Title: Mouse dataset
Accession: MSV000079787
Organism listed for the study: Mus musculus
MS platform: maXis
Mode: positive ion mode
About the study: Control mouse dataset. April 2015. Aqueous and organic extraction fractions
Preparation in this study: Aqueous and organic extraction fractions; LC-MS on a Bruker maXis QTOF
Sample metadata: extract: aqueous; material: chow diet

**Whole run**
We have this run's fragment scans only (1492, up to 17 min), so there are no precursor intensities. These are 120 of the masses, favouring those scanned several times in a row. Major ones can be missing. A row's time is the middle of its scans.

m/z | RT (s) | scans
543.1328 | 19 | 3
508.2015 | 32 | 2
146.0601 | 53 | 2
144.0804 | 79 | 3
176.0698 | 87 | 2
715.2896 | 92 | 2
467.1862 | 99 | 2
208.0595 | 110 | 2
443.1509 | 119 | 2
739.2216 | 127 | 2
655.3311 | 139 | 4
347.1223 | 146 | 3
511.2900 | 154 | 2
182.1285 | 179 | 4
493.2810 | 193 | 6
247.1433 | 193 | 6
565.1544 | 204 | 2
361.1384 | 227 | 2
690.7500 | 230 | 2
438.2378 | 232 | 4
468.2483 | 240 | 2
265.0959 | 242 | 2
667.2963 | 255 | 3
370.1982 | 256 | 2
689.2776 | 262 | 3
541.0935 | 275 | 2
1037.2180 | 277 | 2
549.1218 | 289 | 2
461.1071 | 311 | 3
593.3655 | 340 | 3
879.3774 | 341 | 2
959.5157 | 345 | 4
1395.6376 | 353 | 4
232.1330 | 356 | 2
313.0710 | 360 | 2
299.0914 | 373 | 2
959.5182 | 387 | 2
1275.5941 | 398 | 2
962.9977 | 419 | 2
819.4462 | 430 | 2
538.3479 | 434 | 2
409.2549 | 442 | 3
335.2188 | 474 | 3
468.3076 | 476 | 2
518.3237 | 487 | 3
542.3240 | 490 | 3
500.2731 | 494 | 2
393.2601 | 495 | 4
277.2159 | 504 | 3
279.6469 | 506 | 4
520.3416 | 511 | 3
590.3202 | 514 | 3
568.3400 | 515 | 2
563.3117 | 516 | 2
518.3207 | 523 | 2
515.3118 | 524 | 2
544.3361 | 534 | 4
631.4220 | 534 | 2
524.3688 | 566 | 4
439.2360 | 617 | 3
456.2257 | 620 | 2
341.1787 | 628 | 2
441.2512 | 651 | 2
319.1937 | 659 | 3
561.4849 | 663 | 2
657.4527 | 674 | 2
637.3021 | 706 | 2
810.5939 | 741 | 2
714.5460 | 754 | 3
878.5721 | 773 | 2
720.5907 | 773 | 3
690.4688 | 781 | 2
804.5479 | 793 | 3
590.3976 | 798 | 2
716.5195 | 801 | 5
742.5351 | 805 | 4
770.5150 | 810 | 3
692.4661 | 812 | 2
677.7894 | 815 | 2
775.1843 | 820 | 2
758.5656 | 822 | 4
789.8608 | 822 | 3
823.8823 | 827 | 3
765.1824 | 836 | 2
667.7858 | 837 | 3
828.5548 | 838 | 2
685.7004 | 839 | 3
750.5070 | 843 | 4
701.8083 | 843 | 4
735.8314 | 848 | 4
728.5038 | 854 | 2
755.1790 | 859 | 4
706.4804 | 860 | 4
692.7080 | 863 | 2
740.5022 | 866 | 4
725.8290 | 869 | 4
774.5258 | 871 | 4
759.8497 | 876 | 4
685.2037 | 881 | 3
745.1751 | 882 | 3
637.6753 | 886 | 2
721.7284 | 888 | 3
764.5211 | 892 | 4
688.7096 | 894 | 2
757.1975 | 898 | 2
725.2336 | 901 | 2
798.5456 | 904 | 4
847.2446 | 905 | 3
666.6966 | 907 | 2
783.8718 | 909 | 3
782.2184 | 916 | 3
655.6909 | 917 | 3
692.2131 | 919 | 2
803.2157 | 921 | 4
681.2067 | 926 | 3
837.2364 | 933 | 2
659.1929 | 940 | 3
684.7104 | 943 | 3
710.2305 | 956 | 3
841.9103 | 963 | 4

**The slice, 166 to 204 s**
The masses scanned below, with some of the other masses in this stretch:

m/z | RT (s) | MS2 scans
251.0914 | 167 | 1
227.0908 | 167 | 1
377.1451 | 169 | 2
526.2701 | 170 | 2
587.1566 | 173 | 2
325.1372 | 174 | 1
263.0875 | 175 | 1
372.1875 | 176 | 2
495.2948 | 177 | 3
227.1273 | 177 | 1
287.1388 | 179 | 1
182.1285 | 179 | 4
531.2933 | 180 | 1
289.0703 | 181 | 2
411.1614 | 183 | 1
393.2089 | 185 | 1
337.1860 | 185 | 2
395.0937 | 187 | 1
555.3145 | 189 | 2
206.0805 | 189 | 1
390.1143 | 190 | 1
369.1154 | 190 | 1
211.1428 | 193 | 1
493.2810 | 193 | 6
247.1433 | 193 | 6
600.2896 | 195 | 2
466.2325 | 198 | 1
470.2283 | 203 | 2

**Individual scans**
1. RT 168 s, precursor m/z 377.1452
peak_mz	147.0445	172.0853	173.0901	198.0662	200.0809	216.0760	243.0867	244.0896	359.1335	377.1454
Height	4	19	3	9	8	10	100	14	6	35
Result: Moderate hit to Riboflavin, Cc1cc2nc3c(O)nc(=O)nc-3n(CC(O)C(O)C(O)CO)c2cc1C; C17H20N4O6 as [M+H]+. The formula is firmer than the structure.

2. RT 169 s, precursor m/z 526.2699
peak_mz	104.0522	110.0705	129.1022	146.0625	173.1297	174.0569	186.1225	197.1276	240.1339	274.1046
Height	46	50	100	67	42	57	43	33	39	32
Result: Unassigned.

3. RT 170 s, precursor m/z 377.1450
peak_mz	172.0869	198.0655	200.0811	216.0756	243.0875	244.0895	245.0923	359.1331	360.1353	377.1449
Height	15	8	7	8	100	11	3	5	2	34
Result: [M+H]+ of C17H20N4O6. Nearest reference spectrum Riboflavin, Cc1cc2nc3c(O)nc(=O)nc-3n(CC(O)C(O)C(O)CO)c2cc1C; the fit is partial, so an isomer is as likely.

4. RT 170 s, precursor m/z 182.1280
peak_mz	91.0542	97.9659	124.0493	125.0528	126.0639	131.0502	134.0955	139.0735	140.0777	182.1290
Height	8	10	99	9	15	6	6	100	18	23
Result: Likely formula C9H15N3O ([M+H]+, ion C9H16N3O+). Estimated probability 0.94.

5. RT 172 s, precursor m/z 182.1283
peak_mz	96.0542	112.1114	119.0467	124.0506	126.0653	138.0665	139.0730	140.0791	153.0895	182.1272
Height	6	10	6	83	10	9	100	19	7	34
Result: Likely formula C9H15N3O ([M+H]+, ion C9H16N3O+). Estimated probability 0.94.

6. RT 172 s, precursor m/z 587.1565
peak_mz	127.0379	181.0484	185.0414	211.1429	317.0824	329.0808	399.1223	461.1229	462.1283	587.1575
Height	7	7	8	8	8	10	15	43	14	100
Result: Unknown.

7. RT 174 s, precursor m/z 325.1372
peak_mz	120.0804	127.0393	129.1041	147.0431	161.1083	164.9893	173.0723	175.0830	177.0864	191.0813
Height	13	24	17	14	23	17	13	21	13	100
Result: By mass alone: 120.0804 C8H10N+.

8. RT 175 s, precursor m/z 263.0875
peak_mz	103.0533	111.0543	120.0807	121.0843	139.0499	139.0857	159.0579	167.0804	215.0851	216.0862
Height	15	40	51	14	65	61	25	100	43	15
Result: [M+H]+ of C10H18N2O2S2; a weak lead is 3,6-bis(2-methylsulfanylethyl)piperazine-2,5-dione, CSCCC1NC(=O)C(CCSC)NC1=O or something close to it. Estimated probability 0.57.

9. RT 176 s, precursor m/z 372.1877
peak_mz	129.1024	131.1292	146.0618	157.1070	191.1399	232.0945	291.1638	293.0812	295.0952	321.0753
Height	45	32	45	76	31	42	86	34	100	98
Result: Ion formula probably C15H26N5O6+. The call may need more than this one scan.

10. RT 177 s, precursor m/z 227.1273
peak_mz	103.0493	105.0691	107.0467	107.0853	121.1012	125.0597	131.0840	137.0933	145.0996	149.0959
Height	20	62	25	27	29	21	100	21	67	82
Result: [M+H]+ of C12H18O4. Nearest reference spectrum 12-hydroxyjasmonic acid, C(O)CC=CCC1C(=O)CCC1CC(=O)O; the fit is partial, so an isomer is as likely. Belongs to Fatty Acyls.

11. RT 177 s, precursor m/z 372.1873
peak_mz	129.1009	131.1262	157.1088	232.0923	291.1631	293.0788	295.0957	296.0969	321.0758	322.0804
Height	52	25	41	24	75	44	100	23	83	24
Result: No confident match or formula.

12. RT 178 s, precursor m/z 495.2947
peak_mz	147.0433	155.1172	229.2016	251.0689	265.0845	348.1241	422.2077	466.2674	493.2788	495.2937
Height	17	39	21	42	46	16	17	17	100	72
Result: Likely formula C28H38N4O4 ([M+H]+, ion C28H39N4O4+). A better scan would help confirm this. Estimated probability 0.85.
Possible structures for C28H38N4O4 [M+H]+ (probability):
  O=C1CC2NCCCNCCCCN(CCCN1)C(=O)CCc1ccc(O)c(c1)Oc1ccc2cc1 (in silico) (0.11)
  O=C1CC2NCCCNCCCCN(CCCN1)C(=O)C(Cc1ccc(O)cc1)c1cc2ccc1O (in silico) (0.03)
  none of these (0.86)

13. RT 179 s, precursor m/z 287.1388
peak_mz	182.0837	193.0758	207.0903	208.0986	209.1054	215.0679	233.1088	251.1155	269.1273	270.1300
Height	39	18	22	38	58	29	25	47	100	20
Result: Likely formula C16H18N2O3 ([M+H]+, ion C16H19N2O3+). Estimated probability 0.96. Class: Harmala alkaloids.
Possible structures for C16H18N2O3 [M+H]+ (probability):
  5-(9H-pyrido[3,4-b]indol-1-yl)pentane-1,2,5-triol, OCC(O)CCC(O)c1nccc2c1[nH]c1ccccc12 (in silico) (0.07)
  CC(C(O)CO)C(O)c1nccc2c1[nH]c1ccccc12 (in silico) (0.05)
  OCC(O)C(O)CCc1nccc2c1[nH]c1ccccc12 (in silico) (0.03)
  none of these (0.85)

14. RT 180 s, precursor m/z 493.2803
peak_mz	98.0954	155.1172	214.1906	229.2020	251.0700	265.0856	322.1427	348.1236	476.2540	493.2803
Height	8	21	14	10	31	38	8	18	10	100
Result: Likely formula C28H36N4O4 ([M+H]+, ion C28H37N4O4+). Estimated probability 0.96.
Possible structures for C28H36N4O4 [M+H]+ (probability):
  O=C1CC2NCCCNCCCCN(CCCN1)C(=O)C=Cc1ccc(O)c(c1)Oc1ccc2cc1 (0.18)
  O=C1C2c3cc(ccc3OC2c2ccc(O)cc2)C2CC(O)=NCCCN1CCCCNCCCN2 (0.14)
  O=C1CC2NCCCNCCCCN(CCCN1)C(=O)C1c3c(cccc32)OC1c1ccc(O)cc1 (0.05)
  none of these (0.63)

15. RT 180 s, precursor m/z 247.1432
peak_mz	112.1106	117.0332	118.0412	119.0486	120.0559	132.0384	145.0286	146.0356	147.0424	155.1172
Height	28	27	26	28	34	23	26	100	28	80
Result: Ranked ion formulas (unconfirmed): C14H19N2O2+, score 0.75. By mass alone: 112.1106 C7H14N+.

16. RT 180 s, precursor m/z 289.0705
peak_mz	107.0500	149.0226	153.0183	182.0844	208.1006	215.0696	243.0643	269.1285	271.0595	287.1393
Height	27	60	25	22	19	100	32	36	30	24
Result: [M+H]+ of C15H12O6; a weak lead is Dihydrokaempferol, O=C1c2c(O)cc(O)cc2OC(c2ccc(O)cc2)C1O or something close to it.

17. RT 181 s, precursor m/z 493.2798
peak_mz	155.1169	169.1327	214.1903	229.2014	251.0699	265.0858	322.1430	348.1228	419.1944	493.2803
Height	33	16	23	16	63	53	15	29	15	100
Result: Likely formula C28H36N4O4 ([M+H]+, ion C28H37N4O4+). Estimated probability 0.95.
Possible structures for C28H36N4O4 [M+H]+ (probability):
  O=C1CC2NCCCNCCCCN(CCCN1)C(=O)C=Cc1ccc(O)c(c1)Oc1ccc2cc1 (0.18)
  O=C1C2c3cc(ccc3OC2c2ccc(O)cc2)C2CC(O)=NCCCN1CCCCNCCCN2 (0.14)
  O=C1CC2NCCCNCCCCN(CCCN1)C(=O)C1c3c(cccc32)OC1c1ccc(O)cc1 (0.05)
  none of these (0.63)

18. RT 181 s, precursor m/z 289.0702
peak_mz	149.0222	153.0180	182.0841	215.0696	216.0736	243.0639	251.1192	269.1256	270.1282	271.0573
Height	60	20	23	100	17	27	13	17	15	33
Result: Composition C15H13O6+; not identified further. Estimated probability 1.00.

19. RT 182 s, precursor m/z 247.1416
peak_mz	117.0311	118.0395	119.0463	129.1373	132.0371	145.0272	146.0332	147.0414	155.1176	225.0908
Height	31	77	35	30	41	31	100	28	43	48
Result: By mass alone: 129.1373 C7H17N2+.

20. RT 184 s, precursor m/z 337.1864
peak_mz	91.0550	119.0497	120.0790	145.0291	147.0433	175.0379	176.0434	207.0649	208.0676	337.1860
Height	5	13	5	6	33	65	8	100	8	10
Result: [M+H]+ of C16H24N4O4; best candidate, uncertain: Sinapoylagmatine, COc1cc(C=CC(=O)NCCCCN=C(N)N)cc(OC)c1O. Estimated probability 0.64. Class: Cinnamic acids and derivatives.
Possible structures for C16H24N4O4 [M+H]+ (probability):
  Sinapoylagmatine, COc1cc(C=CC(=O)NCCCCN=C(N)N)cc(OC)c1O (0.64)
  none of these (0.36)

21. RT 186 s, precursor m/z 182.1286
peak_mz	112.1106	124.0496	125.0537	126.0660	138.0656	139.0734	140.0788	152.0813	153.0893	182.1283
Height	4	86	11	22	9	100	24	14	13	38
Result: Likely formula C9H15N3O ([M+H]+, ion C9H16N3O+). Estimated probability 0.97.

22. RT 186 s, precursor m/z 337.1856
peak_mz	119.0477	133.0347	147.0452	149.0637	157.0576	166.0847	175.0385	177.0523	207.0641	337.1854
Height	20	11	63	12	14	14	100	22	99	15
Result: [M+H]+ of C16H24N4O4; best candidate, uncertain: Sinapoylagmatine, COc1cc(C=CC(=O)NCCCCN=C(N)N)cc(OC)c1O. Estimated probability 0.55.
Possible structures for C16H24N4O4 [M+H]+ (probability):
  Sinapoylagmatine, COc1cc(C=CC(=O)NCCCCN=C(N)N)cc(OC)c1O (0.55)
  COc1cc(C=CC(=O)NC(N)=NCCCCN)cc(OC)c1O (0.03)
  none of these (0.42)

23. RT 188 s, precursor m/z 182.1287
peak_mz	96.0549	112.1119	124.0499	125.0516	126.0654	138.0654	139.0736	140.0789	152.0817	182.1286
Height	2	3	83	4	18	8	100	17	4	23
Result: Likely formula C9H15N3O ([M+H]+, ion C9H16N3O+). Estimated probability 0.98.

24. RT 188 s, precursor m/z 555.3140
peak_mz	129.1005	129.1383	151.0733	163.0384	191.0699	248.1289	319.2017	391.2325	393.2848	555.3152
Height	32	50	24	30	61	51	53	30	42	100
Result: Likely formula C30H42N4O6 ([M+H]+, ion C30H43N4O6+). Estimated probability 0.87.

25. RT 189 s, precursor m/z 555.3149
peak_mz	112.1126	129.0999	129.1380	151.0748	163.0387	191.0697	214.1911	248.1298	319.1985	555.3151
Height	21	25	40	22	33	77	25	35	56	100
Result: Likely formula C30H42N4O6 ([M+H]+, ion C30H43N4O6+). A better scan would help confirm this. Estimated probability 0.88.

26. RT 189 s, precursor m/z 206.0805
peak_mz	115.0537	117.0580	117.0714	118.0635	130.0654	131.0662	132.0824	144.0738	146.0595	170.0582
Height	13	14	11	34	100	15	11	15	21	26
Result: Tentative: Indolelactic acid (C11H11NO3, [M+H]+), O=C(O)C(O)Cc1c[nH]c2ccccc12, or a close isomer. Belongs to Organoheterocyclic compounds > Indoles and derivatives.

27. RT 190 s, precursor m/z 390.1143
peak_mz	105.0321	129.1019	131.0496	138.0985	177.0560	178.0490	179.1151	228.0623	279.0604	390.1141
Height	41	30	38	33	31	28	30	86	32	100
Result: Mass differences fit C6H10O5 to 228.0623.

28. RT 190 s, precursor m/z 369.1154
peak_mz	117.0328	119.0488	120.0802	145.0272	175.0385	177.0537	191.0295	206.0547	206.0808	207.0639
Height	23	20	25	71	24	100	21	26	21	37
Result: Mass differences fit C6H10O5 to 207.0639. By mass alone: 120.0802 C8H10N+. Possible markers: 120.0802 (phenylalanine immonium).

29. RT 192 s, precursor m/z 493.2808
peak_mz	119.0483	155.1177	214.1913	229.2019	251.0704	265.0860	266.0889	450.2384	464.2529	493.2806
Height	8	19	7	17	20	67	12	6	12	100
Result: [M+H]+ of C28H36N4O4; a weak lead is O=C1C2c3cc(ccc3OC2c2ccc(O)cc2)C2CC(O)=NCCCN1CCCCNCCCN2 or something close to it. Estimated probability 0.51.
Possible structures for C28H36N4O4 [M+H]+ (probability):
  O=C1C2c3cc(ccc3OC2c2ccc(O)cc2)C2CC(O)=NCCCN1CCCCNCCCN2 (0.35)
  O=C1CC2NCCCNCCCCN(CCCN1)C(=O)C=Cc1ccc(O)c(c1)Oc1ccc2cc1 (0.12)
  O=C1CC2NCCCNCCCCN(CCCN1)C(=O)C1c3c(cccc32)OC1c1ccc(O)cc1 (0.11)
  O=C1CC2NCCCCNCCCN(CCCN1)C(=O)C1c3cc2ccc3OC1c1ccc(O)cc1 (0.06)
  none of these (0.36)

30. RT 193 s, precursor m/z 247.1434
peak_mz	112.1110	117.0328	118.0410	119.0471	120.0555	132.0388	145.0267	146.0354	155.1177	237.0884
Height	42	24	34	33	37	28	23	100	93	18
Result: Ranked ion formulas (unconfirmed): C14H19N2O2+, score 0.73. By mass alone: 112.1110 C7H14N+.

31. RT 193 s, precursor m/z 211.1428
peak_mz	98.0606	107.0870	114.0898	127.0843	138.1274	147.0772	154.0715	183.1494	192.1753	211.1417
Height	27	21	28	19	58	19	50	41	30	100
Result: Ion formula probably C11H19N2O2+. Some main peaks are unassigned, so the spectrum may be mixed.

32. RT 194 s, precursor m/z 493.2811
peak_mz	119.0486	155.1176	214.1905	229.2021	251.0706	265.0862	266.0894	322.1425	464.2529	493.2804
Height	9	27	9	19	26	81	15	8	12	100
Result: [M+H]+ of C28H36N4O4; a weak lead is O=C1C2c3cc(ccc3OC2c2ccc(O)cc2)C2CC(O)=NCCCN1CCCCNCCCN2 or something close to it. Estimated probability 0.51.
Possible structures for C28H36N4O4 [M+H]+ (probability):
  O=C1C2c3cc(ccc3OC2c2ccc(O)cc2)C2CC(O)=NCCCN1CCCCNCCCN2 (0.35)
  O=C1CC2NCCCNCCCCN(CCCN1)C(=O)C=Cc1ccc(O)c(c1)Oc1ccc2cc1 (0.12)
  O=C1CC2NCCCNCCCCN(CCCN1)C(=O)C1c3c(cccc32)OC1c1ccc(O)cc1 (0.11)
  O=C1CC2NCCCCNCCCN(CCCN1)C(=O)C1c3cc2ccc3OC1c1ccc(O)cc1 (0.06)
  none of these (0.36)

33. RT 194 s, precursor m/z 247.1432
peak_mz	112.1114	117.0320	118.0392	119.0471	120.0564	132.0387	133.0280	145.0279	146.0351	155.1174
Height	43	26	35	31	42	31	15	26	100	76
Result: Ranked ion formulas (unconfirmed): C14H19N2O2+, score 0.48. By mass alone: 112.1114 C7H14N+.

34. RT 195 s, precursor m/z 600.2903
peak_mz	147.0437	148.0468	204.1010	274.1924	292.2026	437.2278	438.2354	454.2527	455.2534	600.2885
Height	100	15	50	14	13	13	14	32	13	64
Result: Likely formula C31H41N3O9 ([M+H]+, ion C31H42N3O9+). Estimated probability 0.96. Class: Organooxygen compounds.

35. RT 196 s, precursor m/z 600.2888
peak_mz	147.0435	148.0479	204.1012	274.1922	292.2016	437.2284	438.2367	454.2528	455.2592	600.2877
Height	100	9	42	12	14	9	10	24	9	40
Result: Likely formula C31H41N3O9 ([M+H]+, ion C31H42N3O9+). Estimated probability 0.97. Class: Organooxygen compounds.

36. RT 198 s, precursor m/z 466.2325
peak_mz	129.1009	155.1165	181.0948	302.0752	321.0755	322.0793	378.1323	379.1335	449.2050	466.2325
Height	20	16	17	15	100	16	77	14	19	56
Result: Ion formula probably C26H32N3O5+. Estimated probability 0.62.

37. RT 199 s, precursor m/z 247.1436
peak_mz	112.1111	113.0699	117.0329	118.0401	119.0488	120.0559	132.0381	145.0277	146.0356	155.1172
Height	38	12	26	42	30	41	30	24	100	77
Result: Ranked ion formulas (unconfirmed): C14H19N2O2+, score 0.62. By mass alone: 112.1111 C7H14N+.

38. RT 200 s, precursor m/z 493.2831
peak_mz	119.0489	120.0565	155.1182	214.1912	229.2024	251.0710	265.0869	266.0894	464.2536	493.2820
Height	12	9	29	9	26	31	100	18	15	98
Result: [M+H]+ of C28H36N4O4; a weak lead is O=C1C2c3cc(ccc3OC2c2ccc(O)cc2)C2CC(O)=NCCCN1CCCCNCCCN2 or something close to it. Estimated probability 0.51.
Possible structures for C28H36N4O4 [M+H]+ (probability):
  O=C1C2c3cc(ccc3OC2c2ccc(O)cc2)C2CC(O)=NCCCN1CCCCNCCCN2 (0.35)
  O=C1CC2NCCCNCCCCN(CCCN1)C(=O)C=Cc1ccc(O)c(c1)Oc1ccc2cc1 (0.12)
  O=C1CC2NCCCNCCCCN(CCCN1)C(=O)C1c3c(cccc32)OC1c1ccc(O)cc1 (0.11)
  O=C1CC2NCCCCNCCCN(CCCN1)C(=O)C1c3cc2ccc3OC1c1ccc(O)cc1 (0.06)
  none of these (0.36)

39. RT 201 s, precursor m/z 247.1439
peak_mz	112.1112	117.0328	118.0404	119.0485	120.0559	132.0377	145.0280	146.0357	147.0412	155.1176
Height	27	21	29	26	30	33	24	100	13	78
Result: By mass alone: 112.1112 C7H14N+.

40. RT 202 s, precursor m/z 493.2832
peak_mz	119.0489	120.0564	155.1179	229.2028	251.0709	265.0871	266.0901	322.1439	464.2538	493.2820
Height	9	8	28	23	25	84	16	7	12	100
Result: [M+H]+ of C28H36N4O4; a weak lead is O=C1C2c3cc(ccc3OC2c2ccc(O)cc2)C2CC(O)=NCCCN1CCCCNCCCN2 or something close to it. Estimated probability 0.51.
Possible structures for C28H36N4O4 [M+H]+ (probability):
  O=C1C2c3cc(ccc3OC2c2ccc(O)cc2)C2CC(O)=NCCCN1CCCCNCCCN2 (0.35)
  O=C1CC2NCCCNCCCCN(CCCN1)C(=O)C=Cc1ccc(O)c(c1)Oc1ccc2cc1 (0.12)
  O=C1CC2NCCCNCCCCN(CCCN1)C(=O)C1c3c(cccc32)OC1c1ccc(O)cc1 (0.11)
  O=C1CC2NCCCCNCCCN(CCCN1)C(=O)C1c3cc2ccc3OC1c1ccc(O)cc1 (0.06)
  none of these (0.36)

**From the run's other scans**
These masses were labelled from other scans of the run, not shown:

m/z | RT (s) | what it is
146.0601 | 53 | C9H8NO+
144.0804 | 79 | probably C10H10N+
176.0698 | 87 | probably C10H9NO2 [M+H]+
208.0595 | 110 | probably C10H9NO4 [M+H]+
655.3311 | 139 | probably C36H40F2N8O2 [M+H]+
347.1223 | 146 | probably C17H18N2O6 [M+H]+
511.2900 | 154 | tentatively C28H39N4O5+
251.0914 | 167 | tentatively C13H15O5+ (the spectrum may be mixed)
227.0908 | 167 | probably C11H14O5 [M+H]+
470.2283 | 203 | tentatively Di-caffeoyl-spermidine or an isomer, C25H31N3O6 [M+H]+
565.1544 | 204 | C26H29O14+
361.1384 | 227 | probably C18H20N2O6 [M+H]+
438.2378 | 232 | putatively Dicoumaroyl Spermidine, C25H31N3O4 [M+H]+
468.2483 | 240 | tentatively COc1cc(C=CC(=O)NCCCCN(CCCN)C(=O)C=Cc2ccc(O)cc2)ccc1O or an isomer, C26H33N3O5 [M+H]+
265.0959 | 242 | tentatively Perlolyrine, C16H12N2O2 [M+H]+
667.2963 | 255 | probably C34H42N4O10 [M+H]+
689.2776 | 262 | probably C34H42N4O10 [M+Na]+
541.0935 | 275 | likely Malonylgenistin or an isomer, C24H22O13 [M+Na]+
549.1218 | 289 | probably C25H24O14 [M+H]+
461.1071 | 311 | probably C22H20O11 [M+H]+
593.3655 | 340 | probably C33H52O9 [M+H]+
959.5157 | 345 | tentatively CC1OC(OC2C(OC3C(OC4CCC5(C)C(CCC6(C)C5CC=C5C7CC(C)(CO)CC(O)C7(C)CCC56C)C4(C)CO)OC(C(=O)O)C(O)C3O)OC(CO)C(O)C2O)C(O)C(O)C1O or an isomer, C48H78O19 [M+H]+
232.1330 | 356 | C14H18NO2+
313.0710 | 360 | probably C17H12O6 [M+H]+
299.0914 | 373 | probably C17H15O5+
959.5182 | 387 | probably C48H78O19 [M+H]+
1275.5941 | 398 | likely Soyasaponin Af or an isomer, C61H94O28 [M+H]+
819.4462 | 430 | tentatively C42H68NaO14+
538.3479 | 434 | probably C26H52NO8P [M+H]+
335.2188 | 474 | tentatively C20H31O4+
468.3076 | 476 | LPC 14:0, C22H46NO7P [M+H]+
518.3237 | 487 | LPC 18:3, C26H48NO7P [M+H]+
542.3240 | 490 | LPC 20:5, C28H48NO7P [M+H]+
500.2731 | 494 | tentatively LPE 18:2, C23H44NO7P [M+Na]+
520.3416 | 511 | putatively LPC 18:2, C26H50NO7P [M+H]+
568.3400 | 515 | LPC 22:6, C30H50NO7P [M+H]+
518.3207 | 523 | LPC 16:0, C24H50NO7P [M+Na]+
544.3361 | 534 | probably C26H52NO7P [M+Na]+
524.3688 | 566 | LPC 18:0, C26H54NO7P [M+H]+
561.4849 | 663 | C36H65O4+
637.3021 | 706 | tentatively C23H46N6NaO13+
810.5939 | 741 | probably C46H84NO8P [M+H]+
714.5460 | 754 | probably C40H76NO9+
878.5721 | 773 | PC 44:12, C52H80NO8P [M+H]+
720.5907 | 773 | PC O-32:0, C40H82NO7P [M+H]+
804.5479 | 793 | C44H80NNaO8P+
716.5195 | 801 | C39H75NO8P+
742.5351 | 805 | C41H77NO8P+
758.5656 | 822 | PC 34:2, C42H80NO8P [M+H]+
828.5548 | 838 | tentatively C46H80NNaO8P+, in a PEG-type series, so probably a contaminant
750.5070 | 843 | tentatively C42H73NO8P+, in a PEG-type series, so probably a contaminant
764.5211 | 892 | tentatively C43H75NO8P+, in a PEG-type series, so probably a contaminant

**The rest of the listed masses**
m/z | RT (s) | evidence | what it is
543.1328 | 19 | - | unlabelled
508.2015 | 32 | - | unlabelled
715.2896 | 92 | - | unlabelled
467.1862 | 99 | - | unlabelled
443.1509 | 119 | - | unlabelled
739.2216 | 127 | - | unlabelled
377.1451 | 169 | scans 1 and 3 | tentatively Riboflavin or an isomer, C17H20N4O6 [M+H]+
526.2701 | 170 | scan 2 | unlabelled
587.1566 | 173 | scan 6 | unlabelled
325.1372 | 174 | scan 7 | unlabelled
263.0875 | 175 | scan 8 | tentatively 3,6-bis(2-methylsulfanylethyl)piperazine-2,5-dione or an isomer, C10H18N2O2S2 [M+H]+
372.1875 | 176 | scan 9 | tentatively C15H26N5O6+
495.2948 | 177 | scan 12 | probably C28H38N4O4 [M+H]+
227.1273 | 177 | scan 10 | tentatively 12-hydroxyjasmonic acid or an isomer, C12H18O4 [M+H]+
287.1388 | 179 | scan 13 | probably C16H18N2O3 [M+H]+
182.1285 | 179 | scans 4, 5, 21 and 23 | probably C9H15N3O [M+H]+
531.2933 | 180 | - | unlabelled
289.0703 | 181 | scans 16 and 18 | tentatively Dihydrokaempferol or an isomer, C15H12O6 [M+H]+
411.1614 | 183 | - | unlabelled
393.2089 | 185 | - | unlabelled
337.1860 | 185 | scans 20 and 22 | tentatively Sinapoylagmatine, C16H24N4O4 [M+H]+
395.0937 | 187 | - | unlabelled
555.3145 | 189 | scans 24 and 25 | probably C30H42N4O6 [M+H]+
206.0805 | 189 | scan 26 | tentatively Indolelactic acid or an isomer, C11H11NO3 [M+H]+
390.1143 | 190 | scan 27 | unlabelled
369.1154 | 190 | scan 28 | unlabelled
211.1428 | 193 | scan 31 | tentatively C11H19N2O2+ (the spectrum may be mixed)
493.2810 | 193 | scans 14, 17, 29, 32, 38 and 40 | tentatively O=C1C2c3cc(ccc3OC2c2ccc(O)cc2)C2CC(O)=NCCCN1CCCCNCCCN2 or an isomer, C28H36N4O4 [M+H]+
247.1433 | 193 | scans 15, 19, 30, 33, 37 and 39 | unlabelled
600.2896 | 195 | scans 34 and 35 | probably C31H41N3O9 [M+H]+
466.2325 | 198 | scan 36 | tentatively C26H32N3O5+
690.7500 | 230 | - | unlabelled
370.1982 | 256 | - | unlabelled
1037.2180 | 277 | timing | probably [2M+H]+ of the molecule that gives 541.0935 (likely Malonylgenistin or an isomer)
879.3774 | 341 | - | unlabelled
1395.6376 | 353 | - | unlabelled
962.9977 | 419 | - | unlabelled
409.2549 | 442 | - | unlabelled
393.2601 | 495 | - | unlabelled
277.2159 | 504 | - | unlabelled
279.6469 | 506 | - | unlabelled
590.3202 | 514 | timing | probably [M+Na]+ of the molecule that gives 568.3400 (LPC 22:6)
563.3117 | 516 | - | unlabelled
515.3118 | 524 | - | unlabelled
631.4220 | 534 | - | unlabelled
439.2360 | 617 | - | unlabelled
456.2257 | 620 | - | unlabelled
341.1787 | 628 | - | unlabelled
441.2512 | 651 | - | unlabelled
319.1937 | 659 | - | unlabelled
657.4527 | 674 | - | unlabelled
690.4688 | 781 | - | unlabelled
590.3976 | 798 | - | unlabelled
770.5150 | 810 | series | likely an ethoxylated polymer, one of a series 44.026 Da apart in neutral mass
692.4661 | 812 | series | likely an ethoxylated polymer, one of a series 44.026 Da apart in neutral mass
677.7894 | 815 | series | likely an ethoxylated polymer, one of a series 44.026 Da apart in neutral mass
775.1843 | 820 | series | likely an ethoxylated polymer, one of a series 44.026 Da apart in neutral mass
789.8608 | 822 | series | likely an ethoxylated polymer, one of a series 44.026 Da apart in neutral mass
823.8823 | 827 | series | likely an ethoxylated polymer, one of a series 44.026 Da apart in neutral mass
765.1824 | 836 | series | likely an ethoxylated polymer, one of a series 44.026 Da apart in neutral mass
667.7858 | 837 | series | likely an ethoxylated polymer, one of a series 44.026 Da apart in neutral mass
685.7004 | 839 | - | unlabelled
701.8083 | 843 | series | likely an ethoxylated polymer, one of a series 44.026 Da apart in neutral mass
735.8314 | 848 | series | likely an ethoxylated polymer, one of a series 44.026 Da apart in neutral mass
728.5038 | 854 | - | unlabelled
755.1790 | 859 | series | likely an ethoxylated polymer, one of a series 44.026 Da apart in neutral mass
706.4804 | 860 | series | likely an ethoxylated polymer, one of a series 44.026 Da apart in neutral mass
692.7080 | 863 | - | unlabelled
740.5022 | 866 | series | likely an ethoxylated polymer, one of a series 44.026 Da apart in neutral mass
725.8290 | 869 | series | likely an ethoxylated polymer, one of a series 44.026 Da apart in neutral mass
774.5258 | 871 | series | likely an ethoxylated polymer, one of a series 44.026 Da apart in neutral mass
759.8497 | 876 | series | likely an ethoxylated polymer, one of a series 44.026 Da apart in neutral mass
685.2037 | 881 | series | likely an ethoxylated polymer, one of a series 44.026 Da apart in neutral mass
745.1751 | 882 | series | likely an ethoxylated polymer, one of a series 44.026 Da apart in neutral mass
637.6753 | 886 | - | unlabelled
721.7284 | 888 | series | likely an ethoxylated polymer, one of a series 44.026 Da apart in neutral mass
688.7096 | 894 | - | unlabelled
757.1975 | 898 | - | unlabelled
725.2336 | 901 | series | likely an ethoxylated polymer, one of a series 44.026 Da apart in neutral mass
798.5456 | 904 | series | likely an ethoxylated polymer, one of a series 44.026 Da apart in neutral mass
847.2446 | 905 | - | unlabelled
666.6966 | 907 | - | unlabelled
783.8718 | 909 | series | likely an ethoxylated polymer, one of a series 44.026 Da apart in neutral mass
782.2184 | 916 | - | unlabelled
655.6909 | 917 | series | likely an ethoxylated polymer, one of a series 44.026 Da apart in neutral mass
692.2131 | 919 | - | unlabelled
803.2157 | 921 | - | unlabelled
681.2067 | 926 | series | likely an ethoxylated polymer, one of a series 44.026 Da apart in neutral mass
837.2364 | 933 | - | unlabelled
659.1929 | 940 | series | likely an ethoxylated polymer, one of a series 44.026 Da apart in neutral mass
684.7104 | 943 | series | likely an ethoxylated polymer, one of a series 44.026 Da apart in neutral mass
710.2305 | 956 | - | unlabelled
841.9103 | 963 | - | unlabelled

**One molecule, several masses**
- At 275 s, 2 masses probably come from one molecule, likely Malonylgenistin or an isomer (C24H22O13): 541.0935 [M+Na]+ and 1037.2180 [2M+H]+.
- At 515 s, 2 masses probably come from one molecule, LPC 22:6 (C30H50NO7P): 568.3400 [M+H]+ and 590.3202 [M+Na]+.